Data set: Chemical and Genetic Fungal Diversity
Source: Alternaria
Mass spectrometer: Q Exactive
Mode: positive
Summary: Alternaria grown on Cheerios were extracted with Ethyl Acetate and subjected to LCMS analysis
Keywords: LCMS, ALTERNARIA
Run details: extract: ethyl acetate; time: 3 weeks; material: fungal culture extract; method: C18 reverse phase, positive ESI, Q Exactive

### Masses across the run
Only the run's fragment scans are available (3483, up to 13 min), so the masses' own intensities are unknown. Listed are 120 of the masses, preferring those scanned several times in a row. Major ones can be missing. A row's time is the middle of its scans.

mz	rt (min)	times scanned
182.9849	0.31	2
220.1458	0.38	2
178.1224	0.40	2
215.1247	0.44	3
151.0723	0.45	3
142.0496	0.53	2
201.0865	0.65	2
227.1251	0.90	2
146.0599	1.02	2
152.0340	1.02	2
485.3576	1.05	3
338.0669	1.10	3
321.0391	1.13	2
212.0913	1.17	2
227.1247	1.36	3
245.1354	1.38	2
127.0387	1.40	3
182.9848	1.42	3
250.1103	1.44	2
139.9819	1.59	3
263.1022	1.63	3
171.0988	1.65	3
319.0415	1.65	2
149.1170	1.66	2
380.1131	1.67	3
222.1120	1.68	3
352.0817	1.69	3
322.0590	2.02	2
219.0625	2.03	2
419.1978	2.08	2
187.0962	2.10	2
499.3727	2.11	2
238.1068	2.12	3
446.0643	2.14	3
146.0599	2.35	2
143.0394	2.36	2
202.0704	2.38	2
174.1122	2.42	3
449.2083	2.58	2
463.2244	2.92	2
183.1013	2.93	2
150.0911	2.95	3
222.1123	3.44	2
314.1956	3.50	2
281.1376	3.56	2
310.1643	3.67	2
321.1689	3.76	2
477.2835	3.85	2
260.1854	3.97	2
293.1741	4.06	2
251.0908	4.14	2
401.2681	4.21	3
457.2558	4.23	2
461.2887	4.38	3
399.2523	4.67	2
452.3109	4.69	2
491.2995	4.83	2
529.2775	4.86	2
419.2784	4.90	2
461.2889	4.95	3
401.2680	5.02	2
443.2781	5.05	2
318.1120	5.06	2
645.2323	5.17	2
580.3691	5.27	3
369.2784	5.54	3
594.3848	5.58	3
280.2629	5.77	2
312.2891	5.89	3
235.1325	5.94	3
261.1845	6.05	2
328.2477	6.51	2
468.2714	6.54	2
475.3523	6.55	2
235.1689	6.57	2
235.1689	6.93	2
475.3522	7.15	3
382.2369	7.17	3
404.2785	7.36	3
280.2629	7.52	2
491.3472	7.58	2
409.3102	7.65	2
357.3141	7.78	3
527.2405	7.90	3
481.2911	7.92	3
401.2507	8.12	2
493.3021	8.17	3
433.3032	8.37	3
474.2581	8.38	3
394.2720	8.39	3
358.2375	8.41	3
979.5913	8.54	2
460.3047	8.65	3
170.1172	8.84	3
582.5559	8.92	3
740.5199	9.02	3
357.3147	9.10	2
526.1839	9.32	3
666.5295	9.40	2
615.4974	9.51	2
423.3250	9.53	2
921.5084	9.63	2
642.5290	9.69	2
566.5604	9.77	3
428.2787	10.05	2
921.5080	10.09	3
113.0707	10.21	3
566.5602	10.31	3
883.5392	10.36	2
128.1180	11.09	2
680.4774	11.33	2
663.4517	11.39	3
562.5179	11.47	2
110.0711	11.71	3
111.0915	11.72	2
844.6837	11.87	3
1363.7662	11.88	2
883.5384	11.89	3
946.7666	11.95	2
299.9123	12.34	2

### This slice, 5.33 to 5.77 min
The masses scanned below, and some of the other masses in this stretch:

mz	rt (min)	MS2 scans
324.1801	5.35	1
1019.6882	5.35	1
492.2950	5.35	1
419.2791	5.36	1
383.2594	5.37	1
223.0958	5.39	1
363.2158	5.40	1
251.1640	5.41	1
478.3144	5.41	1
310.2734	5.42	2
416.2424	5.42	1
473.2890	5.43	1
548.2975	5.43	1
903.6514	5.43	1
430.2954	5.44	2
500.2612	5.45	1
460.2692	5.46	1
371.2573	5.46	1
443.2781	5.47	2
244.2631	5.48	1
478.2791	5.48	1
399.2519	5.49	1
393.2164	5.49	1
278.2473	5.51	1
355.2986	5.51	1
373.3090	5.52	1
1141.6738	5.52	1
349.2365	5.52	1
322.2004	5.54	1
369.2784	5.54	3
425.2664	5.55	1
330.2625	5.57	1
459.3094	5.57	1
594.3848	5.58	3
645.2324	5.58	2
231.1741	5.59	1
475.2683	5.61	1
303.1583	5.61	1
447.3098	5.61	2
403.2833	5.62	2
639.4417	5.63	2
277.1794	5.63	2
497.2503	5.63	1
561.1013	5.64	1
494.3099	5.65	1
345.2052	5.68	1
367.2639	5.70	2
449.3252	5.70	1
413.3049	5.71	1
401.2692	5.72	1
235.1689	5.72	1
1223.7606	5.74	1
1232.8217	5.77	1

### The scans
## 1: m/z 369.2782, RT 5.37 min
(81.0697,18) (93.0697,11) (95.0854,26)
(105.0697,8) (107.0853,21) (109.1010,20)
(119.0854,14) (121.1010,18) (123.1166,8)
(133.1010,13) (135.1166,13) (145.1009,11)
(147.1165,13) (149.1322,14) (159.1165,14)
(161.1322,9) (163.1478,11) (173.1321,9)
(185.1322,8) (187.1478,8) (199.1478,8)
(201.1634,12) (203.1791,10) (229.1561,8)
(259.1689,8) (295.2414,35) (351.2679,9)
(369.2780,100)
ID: Composition C25H37O2+; not identified further.
Peak formulas, by exact mass: 369.2780 C25H37O2+ (precursor); 351.2679 C25H35O+ (loss of H2O); 295.2414 C22H31+ (loss of C3H6O2); 259.1689 C17H23O2+; 203.1791 C15H23+; 201.1634 C15H21+; 199.1478 C15H19+; 187.1478 C14H19+; 185.1322 C14H17+; 173.1321 C13H17+; 163.1478 C12H19+; 161.1322 C12H17+; 159.1165 C12H15+; 149.1322 C11H17+; 147.1165 C11H15+; 145.1009 C11H13+; 135.1166 C10H15+; 133.1010 C10H13+; 123.1166 C9H15+; 119.0854 C9H11+; 109.1010 C8H13+; 107.0853 C8H11+; 105.0697 C8H9+; 95.0854 C7H11+; 93.0697 C7H9+; 81.0697 C6H9+

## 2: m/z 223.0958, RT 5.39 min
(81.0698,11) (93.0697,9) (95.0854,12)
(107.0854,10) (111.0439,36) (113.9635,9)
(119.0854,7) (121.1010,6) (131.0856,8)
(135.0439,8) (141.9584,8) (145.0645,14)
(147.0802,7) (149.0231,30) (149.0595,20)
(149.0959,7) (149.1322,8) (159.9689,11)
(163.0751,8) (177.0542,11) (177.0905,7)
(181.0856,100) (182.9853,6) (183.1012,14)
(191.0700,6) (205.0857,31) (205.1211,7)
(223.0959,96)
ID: Composition C12H15O4+; not identified further.
Peak formulas, by exact mass: 223.0959 C12H15O4+ (precursor); 205.0857 C12H13O3+ (loss of H2O); 191.0700 C11H11O3+ (loss of CH4O); 181.0856 C10H13O3+ (loss of C2H2O); 177.0905 C11H13O2+ (loss of CH2O2); 177.0542 C10H9O3+ (loss of C2H6O); 163.0751 C10H11O2+ (loss of C2H4O2); 149.0959 C10H13O+ (loss of C2H2O3); 149.0595 C9H9O2+ (loss of C3H6O2); 149.0231 C8H5O3+ (loss of C4H10O); 147.0802 C10H11O+ (loss of C2H4O3); 145.0645 C10H9O+ (loss of C2H6O3); 135.0439 C8H7O2+ (loss of C4H8O2); 131.0856 C10H11+ (loss of C2H4O4); 119.0854 C9H11+; 111.0439 C6H7O2+; 107.0854 C8H11+; 95.0854 C7H11+; 93.0697 C7H9+; 81.0698 C6H9+

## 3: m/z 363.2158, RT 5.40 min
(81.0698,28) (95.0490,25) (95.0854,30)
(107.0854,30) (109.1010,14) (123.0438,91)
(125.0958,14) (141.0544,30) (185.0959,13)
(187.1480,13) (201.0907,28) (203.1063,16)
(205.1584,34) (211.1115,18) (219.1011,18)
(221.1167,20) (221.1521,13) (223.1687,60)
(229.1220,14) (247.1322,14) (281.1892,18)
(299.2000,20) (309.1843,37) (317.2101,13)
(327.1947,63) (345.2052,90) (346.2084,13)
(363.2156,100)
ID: C21H31O5+; most likely C21H30O5 as [M+H]+. No structure assigned. Likely class: Prenol lipids.
Possible structures for C21H30O5 [M+H]+ (probability): Tricycloalternarene K, CC(CCCC(C)C1=CCC2(C)OC3=C(CC12)C(=O)CCC3O)C(=O)O: 8%; CC(CCCC(C)C1=CCC2(C)OC3=C(CC12)C(=O)C(O)CC3)C(=O)O: 4%; CC(C=O)=CCCC(C)C1=CCC(C)(O)C1CC1=C(O)CCC(O)C1=O: 3%; something else: 85%
Peak formulas, by exact mass: 363.2156 C21H31O5+ (precursor); 345.2052 C21H29O4+ (loss of H2O); 327.1947 C21H27O3+ (loss of 2 H2O); 317.2101 C20H29O3+ (loss of CH2O2); 309.1843 C21H25O2+ (loss of 3 H2O); 299.2000 C20H27O2+ (loss of CH2O2 + H2O); 281.1892 C20H25O+; 247.1322 C15H19O3+; 229.1220 C15H17O2+; 223.1687 C14H23O2+; 221.1167 C13H17O3+; 219.1011 C13H15O3+; 205.1584 C14H21O+; 203.1063 C13H15O2+; 201.0907 C13H13O2+; 187.1480 C14H19+; 185.0959 C13H13O+; 141.0544 C7H9O3+; 125.0958 C8H13O+; 123.0438 C7H7O2+; 109.1010 C8H13+; 107.0854 C8H11+; 95.0854 C7H11+; 95.0490 C6H7O+; 81.0698 C6H9+

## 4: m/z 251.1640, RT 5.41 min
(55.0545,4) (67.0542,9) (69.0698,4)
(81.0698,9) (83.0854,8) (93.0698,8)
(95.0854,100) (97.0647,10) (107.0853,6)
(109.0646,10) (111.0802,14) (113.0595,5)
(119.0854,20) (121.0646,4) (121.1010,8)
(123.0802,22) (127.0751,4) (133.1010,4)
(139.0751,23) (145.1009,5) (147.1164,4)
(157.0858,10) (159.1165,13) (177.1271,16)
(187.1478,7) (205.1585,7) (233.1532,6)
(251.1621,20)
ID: C15H23O3+; most likely C15H22O3 as [M+H]+. No structure assigned.
Peak formulas, by exact mass: 251.1621 C15H23O3+ (precursor); 233.1532 C15H21O2+ (loss of H2O); 205.1585 C14H21O+ (loss of CH2O2); 187.1478 C14H19+ (loss of CH2O2 + H2O); 177.1271 C12H17O+ (loss of C3H6O2); 159.1165 C12H15+ (loss of C3H8O3); 157.0858 C8H13O3+ (loss of C7H10); 145.1009 C11H13+; 139.0751 C8H11O2+; 133.1010 C10H13+; 123.0802 C8H11O+; 121.0646 C8H9O+; 119.0854 C9H11+; 113.0595 C6H9O2+; 111.0802 C7H11O+; 109.0646 C7H9O+; 107.0853 C8H11+; 97.0647 C6H9O+; 95.0854 C7H11+; 93.0698 C7H9+; 83.0854 C6H11+; 81.0698 C6H9+; 67.0542 C5H7+; 55.0545 C4H7+

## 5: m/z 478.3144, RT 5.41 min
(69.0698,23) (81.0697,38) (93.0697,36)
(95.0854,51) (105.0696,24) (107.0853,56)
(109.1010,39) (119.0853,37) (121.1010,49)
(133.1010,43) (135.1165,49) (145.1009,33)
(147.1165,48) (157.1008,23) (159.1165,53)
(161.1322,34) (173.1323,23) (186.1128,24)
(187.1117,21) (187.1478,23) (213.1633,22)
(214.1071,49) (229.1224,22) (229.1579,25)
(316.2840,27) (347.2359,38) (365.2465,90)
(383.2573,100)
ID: Composition C27H44NO6+; not identified further.
Peak formulas, by exact mass: 383.2573 C25H35O3+; 365.2465 C25H33O2+; 347.2359 C25H31O+; 316.2840 C18H38NO3+; 229.1579 C16H21O+; 229.1224 C15H17O2+; 214.1071 C10H16NO4+; 213.1633 C16H21+; 187.1478 C14H19+; 187.1117 C13H15O+; 186.1128 C9H16NO3+; 173.1323 C13H17+; 161.1322 C12H17+; 159.1165 C12H15+; 157.1008 C12H13+; 147.1165 C11H15+; 145.1009 C11H13+; 135.1165 C10H15+; 133.1010 C10H13+; 119.0853 C9H11+; 109.1010 C8H13+; 107.0853 C8H11+; 105.0696 C8H9+; 95.0854 C7H11+; 93.0697 C7H9+; 81.0697 C6H9+; 69.0698 C5H9+

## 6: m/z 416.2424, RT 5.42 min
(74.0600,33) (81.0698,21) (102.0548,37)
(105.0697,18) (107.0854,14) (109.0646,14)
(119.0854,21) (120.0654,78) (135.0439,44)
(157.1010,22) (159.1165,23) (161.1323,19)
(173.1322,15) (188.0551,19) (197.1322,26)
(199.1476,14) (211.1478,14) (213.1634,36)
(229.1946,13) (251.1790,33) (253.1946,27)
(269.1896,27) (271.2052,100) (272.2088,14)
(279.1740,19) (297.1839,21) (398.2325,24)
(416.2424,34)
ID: Composition C24H34NO5+; not identified further.
Peak formulas, by exact mass: 416.2424 C24H34NO5+ (precursor); 398.2325 C24H32NO4+ (loss of H2O); 297.1839 C20H25O2+; 279.1740 C20H23O+; 271.2052 C19H27O+; 269.1896 C19H25O+; 253.1946 C19H25+; 251.1790 C19H23+; 229.1946 C17H25+; 213.1634 C16H21+; 211.1478 C16H19+; 199.1476 C15H19+; 197.1322 C15H17+; 188.0551 C7H10NO5+; 173.1322 C13H17+; 161.1323 C12H17+; 159.1165 C12H15+; 157.1010 C12H13+; 135.0439 C8H7O2+; 120.0654 C4H10NO3+; 119.0854 C9H11+; 109.0646 C7H9O+; 107.0854 C8H11+; 105.0697 C8H9+; 102.0548 C4H8NO2+; 81.0698 C6H9+; 74.0600 C3H8NO+

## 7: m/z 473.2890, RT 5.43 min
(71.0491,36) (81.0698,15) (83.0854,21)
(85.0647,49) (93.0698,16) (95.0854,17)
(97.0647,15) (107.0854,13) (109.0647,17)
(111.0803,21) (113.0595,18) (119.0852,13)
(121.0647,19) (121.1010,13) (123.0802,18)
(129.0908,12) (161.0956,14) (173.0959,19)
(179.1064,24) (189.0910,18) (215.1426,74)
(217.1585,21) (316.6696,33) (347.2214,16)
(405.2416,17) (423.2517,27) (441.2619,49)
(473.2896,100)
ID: Composition C28H41O6+; not identified further.
Peak formulas, by exact mass: 473.2896 C28H41O6+ (precursor); 441.2619 C27H37O5+ (loss of CH4O); 423.2517 C27H35O4+; 405.2416 C27H33O3+; 347.2214 C21H31O4+; 217.1585 C15H21O+; 215.1426 C15H19O+; 189.0910 C12H13O2+; 179.1064 C11H15O2+; 173.0959 C12H13O+; 161.0956 C11H13O+; 129.0908 C7H13O2+; 123.0802 C8H11O+; 121.0647 C8H9O+; 119.0852 C9H11+; 113.0595 C6H9O2+; 111.0803 C7H11O+; 109.0647 C7H9O+; 107.0854 C8H11+; 97.0647 C6H9O+; 95.0854 C7H11+; 93.0698 C7H9+; 85.0647 C5H9O+; 83.0854 C6H11+; 81.0698 C6H9+; 71.0491 C4H7O+

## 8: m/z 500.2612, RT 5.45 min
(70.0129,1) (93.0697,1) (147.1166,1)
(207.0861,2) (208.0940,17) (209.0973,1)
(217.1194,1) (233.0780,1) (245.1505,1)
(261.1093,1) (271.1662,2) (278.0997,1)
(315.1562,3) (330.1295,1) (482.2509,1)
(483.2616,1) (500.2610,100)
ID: C26H39NNaO7+; most likely C26H39NO7 as [M+Na]+. No structure assigned.
Peak formulas, by exact mass: 500.2610 C26H39NNaO7+ (precursor); 482.2509 C26H37NNaO6+ (loss of H2O); 330.1295 C16H21NNaO5+; 315.1562 C17H24NaO4+; 278.0997 C12H17NNaO5+; 271.1662 C16H24NaO2+; 245.1505 C14H22NaO2+; 233.0780 C11H14NaO4+; 208.0940 C9H15NNaO3+; 207.0861 C8H15O6+; 147.1166 C11H15+; 93.0697 C7H9+

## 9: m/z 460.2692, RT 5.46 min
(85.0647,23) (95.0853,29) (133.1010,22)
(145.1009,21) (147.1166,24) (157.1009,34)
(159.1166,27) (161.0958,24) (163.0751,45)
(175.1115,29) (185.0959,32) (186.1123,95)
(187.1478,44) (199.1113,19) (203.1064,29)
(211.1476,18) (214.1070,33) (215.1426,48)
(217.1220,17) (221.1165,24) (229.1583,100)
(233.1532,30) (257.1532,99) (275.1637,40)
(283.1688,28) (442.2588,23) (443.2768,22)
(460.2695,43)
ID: Composition C26H38NO6+; not identified further.
Peak formulas, by exact mass: 460.2695 C26H38NO6+ (precursor); 442.2588 C26H36NO5+ (loss of H2O); 283.1688 C19H23O2+; 275.1637 C17H23O3+; 257.1532 C17H21O2+; 233.1532 C15H21O2+; 229.1583 C16H21O+; 221.1165 C13H17O3+; 217.1220 C14H17O2+; 215.1426 C15H19O+; 214.1070 C10H16NO4+; 211.1476 C16H19+; 203.1064 C13H15O2+; 199.1113 C14H15O+; 187.1478 C14H19+; 186.1123 C9H16NO3+; 185.0959 C13H13O+; 175.1115 C12H15O+; 163.0751 C10H11O2+; 161.0958 C11H13O+; 159.1166 C12H15+; 157.1009 C12H13+; 147.1166 C11H15+; 145.1009 C11H13+; 133.1010 C10H13+; 95.0853 C7H11+; 85.0647 C5H9O+

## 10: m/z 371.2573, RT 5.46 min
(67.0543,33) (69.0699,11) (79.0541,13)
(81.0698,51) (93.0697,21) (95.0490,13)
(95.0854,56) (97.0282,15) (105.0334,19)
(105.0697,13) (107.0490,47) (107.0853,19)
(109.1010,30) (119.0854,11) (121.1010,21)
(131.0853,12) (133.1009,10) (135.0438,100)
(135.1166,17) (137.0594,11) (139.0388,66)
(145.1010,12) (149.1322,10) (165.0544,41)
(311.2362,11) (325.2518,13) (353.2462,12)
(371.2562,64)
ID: Composition C24H35O3+; not identified further.
Peak formulas, by exact mass: 371.2562 C24H35O3+ (precursor); 353.2462 C24H33O2+ (loss of H2O); 325.2518 C23H33O+ (loss of CH2O2); 311.2362 C22H31O+ (loss of C2H4O2); 165.0544 C9H9O3+; 149.1322 C11H17+; 145.1010 C11H13+; 139.0388 C7H7O3+; 137.0594 C8H9O2+; 135.1166 C10H15+; 135.0438 C8H7O2+; 133.1009 C10H13+; 131.0853 C10H11+; 119.0854 C9H11+; 109.1010 C8H13+; 107.0853 C8H11+; 107.0490 C7H7O+; 105.0697 C8H9+; 105.0334 C7H5O+; 97.0282 C5H5O2+; 95.0854 C7H11+; 95.0490 C6H7O+; 93.0697 C7H9+; 81.0698 C6H9+; 79.0541 C6H7+; 69.0699 C5H9+; 67.0543 C5H7+

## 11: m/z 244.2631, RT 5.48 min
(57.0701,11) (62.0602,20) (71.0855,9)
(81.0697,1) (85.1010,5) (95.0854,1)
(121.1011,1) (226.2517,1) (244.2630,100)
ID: C15H34NO+; most likely C15H33NO as [M+H]+. No structure assigned.
Possible structures for C15H33NO [M+H]+ (probability): 2-(tridecan-2-ylamino)ethanol, CCCCCCCCCCCC(C)NCCO: 16%; something else: 84%
Peak formulas, by exact mass: 244.2630 C15H34NO+ (precursor); 85.1010 C6H13+; 71.0855 C5H11+; 62.0602 C2H8NO+; 57.0701 C4H9+

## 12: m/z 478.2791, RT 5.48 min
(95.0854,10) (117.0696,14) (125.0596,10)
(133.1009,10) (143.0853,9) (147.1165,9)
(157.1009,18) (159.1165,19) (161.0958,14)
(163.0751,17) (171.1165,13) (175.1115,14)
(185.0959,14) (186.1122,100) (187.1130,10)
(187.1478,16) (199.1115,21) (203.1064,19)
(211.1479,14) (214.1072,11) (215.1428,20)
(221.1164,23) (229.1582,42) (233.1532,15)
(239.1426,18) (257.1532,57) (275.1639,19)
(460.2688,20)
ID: Elutes with scan 8, and the two masses fit one molecule, C26H39NO7, as [M+Na]+ there and [M+H]+ here. That would make the ion C26H40NO7+.
Possible structures for C26H39NO7 [M+H]+ (probability): CC(=CC(C)C(=O)CCCC1CC(=O)NC(=O)C1)C1OC(=O)C=CCCCCC(O)C(O)C1C (in silico): 5%; CC(=CC(C)C(=O)CCCC1CC(=O)NC(=O)C1)C(O)C(C)C(O)CC=CCCC=CC(=O)O: 4%; CC(=CC(C)CCC=CCCC=CC(=O)O)C(O)C(C)C(=O)CC(O)CC1CC(=O)NC(=O)C1: 4%; something else: 87%
Peak formulas, by exact mass: 460.2688 C26H38NO6+ (loss of H2O); 275.1639 C17H23O3+; 257.1532 C17H21O2+; 239.1426 C17H19O+; 233.1532 C15H21O2+; 229.1582 C16H21O+; 221.1164 C13H17O3+; 215.1428 C15H19O+; 214.1072 C10H16NO4+; 211.1479 C16H19+; 203.1064 C13H15O2+; 199.1115 C14H15O+; 187.1478 C14H19+; 186.1122 C9H16NO3+; 185.0959 C13H13O+; 175.1115 C12H15O+; 171.1165 C13H15+; 163.0751 C10H11O2+; 161.0958 C11H13O+; 159.1165 C12H15+; 157.1009 C12H13+; 147.1165 C11H15+; 143.0853 C11H11+; 133.1009 C10H13+; 125.0596 C7H9O2+; 117.0696 C9H9+; 95.0854 C7H11+

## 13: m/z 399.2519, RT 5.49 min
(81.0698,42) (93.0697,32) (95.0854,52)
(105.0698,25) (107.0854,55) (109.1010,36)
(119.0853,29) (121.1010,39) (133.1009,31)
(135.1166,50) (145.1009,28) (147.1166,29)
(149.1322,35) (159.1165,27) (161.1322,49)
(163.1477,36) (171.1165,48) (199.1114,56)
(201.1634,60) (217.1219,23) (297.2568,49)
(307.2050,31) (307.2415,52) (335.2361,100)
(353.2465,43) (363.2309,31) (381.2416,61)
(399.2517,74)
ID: Composition C25H35O4+; not identified further.
Peak formulas, by exact mass: 399.2517 C25H35O4+ (precursor); 381.2416 C25H33O3+ (loss of H2O); 363.2309 C25H31O2+ (loss of 2 H2O); 353.2465 C24H33O2+ (loss of CH2O2); 335.2361 C24H31O+ (loss of CH2O2 + H2O); 307.2415 C23H31+ (loss of C2H4O4); 307.2050 C22H27O+ (loss of C3H8O3); 297.2568 C22H33+; 217.1219 C14H17O2+; 201.1634 C15H21+; 199.1114 C14H15O+; 171.1165 C13H15+; 163.1477 C12H19+; 161.1322 C12H17+; 159.1165 C12H15+; 149.1322 C11H17+; 147.1166 C11H15+; 145.1009 C11H13+; 135.1166 C10H15+; 133.1009 C10H13+; 119.0853 C9H11+; 109.1010 C8H13+; 107.0854 C8H11+; 105.0698 C8H9+; 95.0854 C7H11+; 93.0697 C7H9+; 81.0698 C6H9+

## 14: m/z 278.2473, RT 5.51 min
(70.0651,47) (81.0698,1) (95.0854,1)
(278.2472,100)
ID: C18H32NO+; most likely C18H31NO as [M+H]+. No structure assigned.
Peak formulas, by exact mass: 278.2472 C18H32NO+ (precursor); 70.0651 C4H8N+

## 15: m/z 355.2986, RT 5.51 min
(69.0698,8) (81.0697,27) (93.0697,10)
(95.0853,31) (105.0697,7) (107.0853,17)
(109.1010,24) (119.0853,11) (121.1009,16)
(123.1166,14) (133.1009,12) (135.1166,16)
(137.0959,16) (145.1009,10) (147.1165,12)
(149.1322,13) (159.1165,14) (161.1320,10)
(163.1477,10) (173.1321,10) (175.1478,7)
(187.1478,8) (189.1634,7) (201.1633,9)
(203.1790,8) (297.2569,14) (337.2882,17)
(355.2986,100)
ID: Composition C25H39O+; not identified further.
Peak formulas, by exact mass: 355.2986 C25H39O+ (precursor); 337.2882 C25H37+ (loss of H2O); 297.2569 C22H33+ (loss of C3H6O); 203.1790 C15H23+; 201.1633 C15H21+; 189.1634 C14H21+; 187.1478 C14H19+; 175.1478 C13H19+; 173.1321 C13H17+; 163.1477 C12H19+; 161.1320 C12H17+; 159.1165 C12H15+; 149.1322 C11H17+; 147.1165 C11H15+; 145.1009 C11H13+; 137.0959 C9H13O+; 135.1166 C10H15+; 133.1009 C10H13+; 123.1166 C9H15+; 119.0853 C9H11+; 109.1010 C8H13+; 107.0853 C8H11+; 105.0697 C8H9+; 95.0853 C7H11+; 93.0697 C7H9+; 81.0697 C6H9+; 69.0698 C5H9+

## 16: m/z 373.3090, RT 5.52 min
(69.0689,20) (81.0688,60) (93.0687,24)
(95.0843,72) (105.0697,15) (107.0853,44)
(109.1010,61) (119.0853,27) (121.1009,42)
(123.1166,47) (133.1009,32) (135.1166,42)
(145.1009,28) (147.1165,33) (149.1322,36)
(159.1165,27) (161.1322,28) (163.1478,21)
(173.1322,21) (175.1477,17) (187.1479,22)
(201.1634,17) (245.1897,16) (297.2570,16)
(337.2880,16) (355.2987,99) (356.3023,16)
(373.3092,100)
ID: Composition C25H41O2+; not identified further.
Peak formulas, by exact mass: 373.3092 C25H41O2+ (precursor); 355.2987 C25H39O+ (loss of H2O); 337.2880 C25H37+ (loss of 2 H2O); 297.2570 C22H33+ (loss of C3H8O2); 245.1897 C17H25O+; 201.1634 C15H21+; 187.1479 C14H19+; 175.1477 C13H19+; 173.1322 C13H17+; 163.1478 C12H19+; 161.1322 C12H17+; 159.1165 C12H15+; 149.1322 C11H17+; 147.1165 C11H15+; 145.1009 C11H13+; 135.1166 C10H15+; 133.1009 C10H13+; 123.1166 C9H15+; 119.0853 C9H11+; 109.1010 C8H13+; 107.0853 C8H11+; 105.0697 C8H9+; 81.0688 C6H9+; 69.0689 C5H9+

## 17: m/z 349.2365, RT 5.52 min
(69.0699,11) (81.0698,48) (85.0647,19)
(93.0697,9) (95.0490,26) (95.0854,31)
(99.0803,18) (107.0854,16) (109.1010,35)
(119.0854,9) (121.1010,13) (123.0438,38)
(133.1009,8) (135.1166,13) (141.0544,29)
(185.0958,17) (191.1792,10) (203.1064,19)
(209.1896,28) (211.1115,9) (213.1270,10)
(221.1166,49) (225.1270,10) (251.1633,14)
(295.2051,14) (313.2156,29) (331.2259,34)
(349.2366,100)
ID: Composition C21H33O4+; not identified further. Likely class: Prenol lipids.
Peak formulas, by exact mass: 349.2366 C21H33O4+ (precursor); 331.2259 C21H31O3+ (loss of H2O); 313.2156 C21H29O2+ (loss of 2 H2O); 295.2051 C21H27O+ (loss of 3 H2O); 251.1633 C15H23O3+ (loss of C6H10O); 221.1166 C13H17O3+; 209.1896 C14H25O+; 203.1064 C13H15O2+; 191.1792 C14H23+; 185.0958 C13H13O+; 141.0544 C7H9O3+; 135.1166 C10H15+; 133.1009 C10H13+; 123.0438 C7H7O2+; 119.0854 C9H11+; 109.1010 C8H13+; 107.0854 C8H11+; 99.0803 C6H11O+; 95.0854 C7H11+; 95.0490 C6H7O+; 93.0697 C7H9+; 85.0647 C5H9O+; 81.0698 C6H9+; 69.0699 C5H9+

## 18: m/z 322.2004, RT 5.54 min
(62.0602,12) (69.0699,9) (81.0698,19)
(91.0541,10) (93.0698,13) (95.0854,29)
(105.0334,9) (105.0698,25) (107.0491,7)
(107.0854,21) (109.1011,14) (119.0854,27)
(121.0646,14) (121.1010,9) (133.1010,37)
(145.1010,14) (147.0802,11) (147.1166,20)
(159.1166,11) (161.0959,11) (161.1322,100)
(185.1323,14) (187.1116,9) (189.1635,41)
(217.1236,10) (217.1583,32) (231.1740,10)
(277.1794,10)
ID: Composition C18H28NO4+; not identified further.
Peak formulas, by exact mass: 277.1794 C17H25O3+ (loss of CH3NO); 231.1740 C16H23O+ (loss of C2H5NO3); 217.1583 C15H21O+; 189.1635 C14H21+; 187.1116 C13H15O+; 185.1323 C14H17+; 161.1322 C12H17+; 161.0959 C11H13O+; 159.1166 C12H15+; 147.1166 C11H15+; 147.0802 C10H11O+; 145.1010 C11H13+; 133.1010 C10H13+; 121.0646 C8H9O+; 119.0854 C9H11+; 109.1011 C8H13+; 107.0854 C8H11+; 107.0491 C7H7O+; 105.0698 C8H9+; 105.0334 C7H5O+; 95.0854 C7H11+; 93.0698 C7H9+; 91.0541 C7H7+; 81.0698 C6H9+; 69.0699 C5H9+; 62.0602 C2H8NO+

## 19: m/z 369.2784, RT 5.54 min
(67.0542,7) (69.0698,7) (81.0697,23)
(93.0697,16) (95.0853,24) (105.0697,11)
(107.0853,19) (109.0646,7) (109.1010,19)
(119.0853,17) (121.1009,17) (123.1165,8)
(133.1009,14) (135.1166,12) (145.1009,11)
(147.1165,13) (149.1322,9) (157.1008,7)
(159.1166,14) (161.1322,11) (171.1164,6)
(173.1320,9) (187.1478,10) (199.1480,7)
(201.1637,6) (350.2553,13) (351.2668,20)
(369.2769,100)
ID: Composition C25H37O2+; not identified further.
Peak formulas, by exact mass: 369.2769 C25H37O2+ (precursor); 351.2668 C25H35O+ (loss of H2O); 201.1637 C15H21+; 199.1480 C15H19+; 187.1478 C14H19+; 173.1320 C13H17+; 171.1164 C13H15+; 161.1322 C12H17+; 159.1166 C12H15+; 157.1008 C12H13+; 149.1322 C11H17+; 147.1165 C11H15+; 145.1009 C11H13+; 135.1166 C10H15+; 133.1009 C10H13+; 123.1165 C9H15+; 119.0853 C9H11+; 109.1010 C8H13+; 109.0646 C7H9O+; 107.0853 C8H11+; 105.0697 C8H9+; 95.0853 C7H11+; 93.0697 C7H9+; 81.0697 C6H9+; 69.0698 C5H9+; 67.0542 C5H7+

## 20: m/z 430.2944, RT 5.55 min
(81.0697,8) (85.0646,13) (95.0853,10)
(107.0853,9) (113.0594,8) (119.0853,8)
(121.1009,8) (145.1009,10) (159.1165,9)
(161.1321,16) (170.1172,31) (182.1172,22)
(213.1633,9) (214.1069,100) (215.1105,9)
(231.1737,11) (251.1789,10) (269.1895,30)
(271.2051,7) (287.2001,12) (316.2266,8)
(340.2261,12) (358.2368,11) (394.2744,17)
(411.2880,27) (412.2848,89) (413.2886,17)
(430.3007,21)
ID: C26H39NO4, [M+H]+: CCC(C)c1c(O)c(C(=O)C2C3C(C)CC(C)CC3C=CC2C2(C)OC2C)c(O)n1C or an isomer (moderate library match).
Peak formulas, by exact mass: 412.2848 C26H38NO3+ (loss of H2O); 394.2744 C26H36NO2+ (loss of 2 H2O); 358.2368 C22H32NO3+ (loss of C4H8O); 340.2261 C22H30NO2+ (loss of C4H10O2); 316.2266 C20H30NO2+; 231.1737 C16H23O+; 214.1069 C10H16NO4+; 213.1633 C16H21+; 182.1172 C10H16NO2+; 170.1172 C9H16NO2+; 161.1321 C12H17+; 159.1165 C12H15+; 145.1009 C11H13+; 119.0853 C9H11+; 107.0853 C8H11+; 95.0853 C7H11+; 81.0697 C6H9+

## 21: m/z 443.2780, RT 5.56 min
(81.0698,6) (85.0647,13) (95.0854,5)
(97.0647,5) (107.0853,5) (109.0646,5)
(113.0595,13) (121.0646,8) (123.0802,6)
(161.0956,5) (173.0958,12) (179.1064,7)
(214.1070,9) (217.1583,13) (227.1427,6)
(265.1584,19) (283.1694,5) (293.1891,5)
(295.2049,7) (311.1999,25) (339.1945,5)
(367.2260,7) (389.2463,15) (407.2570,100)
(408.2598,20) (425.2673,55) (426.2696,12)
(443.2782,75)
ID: Composition C27H39O5+; not identified further.
Peak formulas, by exact mass: 443.2782 C27H39O5+ (precursor); 425.2673 C27H37O4+ (loss of H2O); 407.2570 C27H35O3+ (loss of 2 H2O); 389.2463 C27H33O2+ (loss of 3 H2O); 367.2260 C24H31O3+ (loss of C3H8O2); 339.1945 C22H27O3+; 311.1999 C21H27O2+; 295.2049 C21H27O+; 293.1891 C21H25O+; 283.1694 C19H23O2+; 265.1584 C19H21O+; 227.1427 C16H19O+; 217.1583 C15H21O+; 179.1064 C11H15O2+; 173.0958 C12H13O+; 161.0956 C11H13O+; 123.0802 C8H11O+; 121.0646 C8H9O+; 113.0595 C6H9O2+; 109.0646 C7H9O+; 107.0853 C8H11+; 97.0647 C6H9O+; 95.0854 C7H11+; 85.0647 C5H9O+; 81.0698 C6H9+

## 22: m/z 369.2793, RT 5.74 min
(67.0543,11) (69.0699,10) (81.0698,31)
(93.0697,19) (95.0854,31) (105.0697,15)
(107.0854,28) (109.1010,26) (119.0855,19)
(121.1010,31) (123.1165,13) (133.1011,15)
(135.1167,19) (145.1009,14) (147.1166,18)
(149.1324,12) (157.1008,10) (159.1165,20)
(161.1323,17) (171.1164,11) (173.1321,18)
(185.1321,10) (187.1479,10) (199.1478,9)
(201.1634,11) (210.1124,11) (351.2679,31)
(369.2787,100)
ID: Composition C25H37O2+; not identified further.
Peak formulas, by exact mass: 369.2787 C25H37O2+ (precursor); 351.2679 C25H35O+ (loss of H2O); 201.1634 C15H21+; 199.1478 C15H19+; 187.1479 C14H19+; 185.1321 C14H17+; 173.1321 C13H17+; 171.1164 C13H15+; 161.1323 C12H17+; 159.1165 C12H15+; 157.1008 C12H13+; 149.1324 C11H17+; 147.1166 C11H15+; 145.1009 C11H13+; 135.1167 C10H15+; 133.1011 C10H13+; 123.1165 C9H15+; 119.0855 C9H11+; 109.1010 C8H13+; 107.0854 C8H11+; 105.0697 C8H9+; 95.0854 C7H11+; 93.0697 C7H9+; 81.0698 C6H9+; 69.0699 C5H9+; 67.0543 C5H7+

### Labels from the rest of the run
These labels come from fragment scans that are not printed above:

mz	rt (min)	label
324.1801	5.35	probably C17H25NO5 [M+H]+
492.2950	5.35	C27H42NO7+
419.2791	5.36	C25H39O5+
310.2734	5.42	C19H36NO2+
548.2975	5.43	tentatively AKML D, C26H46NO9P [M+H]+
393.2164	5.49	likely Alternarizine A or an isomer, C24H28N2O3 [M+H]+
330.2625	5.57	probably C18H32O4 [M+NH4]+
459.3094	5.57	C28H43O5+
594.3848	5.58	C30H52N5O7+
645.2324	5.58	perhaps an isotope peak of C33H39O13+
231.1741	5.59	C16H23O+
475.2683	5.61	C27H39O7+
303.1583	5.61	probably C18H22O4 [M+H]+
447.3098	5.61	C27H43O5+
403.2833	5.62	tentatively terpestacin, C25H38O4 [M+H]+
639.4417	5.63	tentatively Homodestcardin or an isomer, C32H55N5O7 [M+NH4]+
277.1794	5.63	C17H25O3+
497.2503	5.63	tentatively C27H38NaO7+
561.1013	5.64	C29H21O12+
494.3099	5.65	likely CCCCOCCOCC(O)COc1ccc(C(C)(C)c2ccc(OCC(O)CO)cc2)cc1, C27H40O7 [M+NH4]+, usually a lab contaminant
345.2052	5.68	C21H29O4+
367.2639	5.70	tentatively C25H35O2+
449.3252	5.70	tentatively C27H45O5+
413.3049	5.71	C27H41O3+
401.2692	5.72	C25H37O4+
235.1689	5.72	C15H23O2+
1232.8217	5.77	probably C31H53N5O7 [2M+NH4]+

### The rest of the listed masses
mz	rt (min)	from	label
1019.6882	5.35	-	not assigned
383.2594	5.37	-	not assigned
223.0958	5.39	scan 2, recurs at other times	C12H15O4+ (perhaps background, or a peak's tail)
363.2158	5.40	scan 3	probably C21H30O5 [M+H]+
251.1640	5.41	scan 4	probably C15H22O3 [M+H]+
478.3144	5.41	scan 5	C27H44NO6+
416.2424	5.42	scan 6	C24H34NO5+
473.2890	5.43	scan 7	C28H41O6+
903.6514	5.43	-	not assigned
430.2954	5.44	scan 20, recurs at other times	tentatively CCC(C)c1c(O)c(C(=O)C2C3C(C)CC(C)CC3C=CC2C2(C)OC2C)c(O)n1C or an isomer, C26H39NO4 [M+H]+ (perhaps background, or a peak's tail)
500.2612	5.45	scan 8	probably C26H39NO7 [M+Na]+
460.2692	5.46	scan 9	C26H38NO6+
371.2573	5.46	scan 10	C24H35O3+
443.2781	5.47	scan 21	C27H39O5+
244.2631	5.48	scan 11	probably C15H33NO [M+H]+
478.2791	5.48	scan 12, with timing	probably [M+H]+ of the molecule that gives 500.2612 (C26H39NO7)
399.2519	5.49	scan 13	C25H35O4+
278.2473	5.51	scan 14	probably C18H31NO [M+H]+
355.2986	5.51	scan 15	C25H39O+
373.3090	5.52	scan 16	C25H41O2+
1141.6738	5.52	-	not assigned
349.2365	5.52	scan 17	C21H33O4+
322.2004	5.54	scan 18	C18H28NO4+
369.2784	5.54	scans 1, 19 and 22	C25H37O2+
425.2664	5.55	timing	probably [M+Na]+ of the molecule that gives 403.2833 (tentatively terpestacin)
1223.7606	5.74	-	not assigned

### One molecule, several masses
- At 5.45 min, 2 masses probably come from one molecule, C26H39NO7: 500.2612 [M+Na]+ and 478.2791 [M+H]+.
- At 5.62 min, 2 masses probably come from one molecule, tentatively terpestacin (C25H38O4): 403.2833 [M+H]+ and 425.2664 [M+Na]+.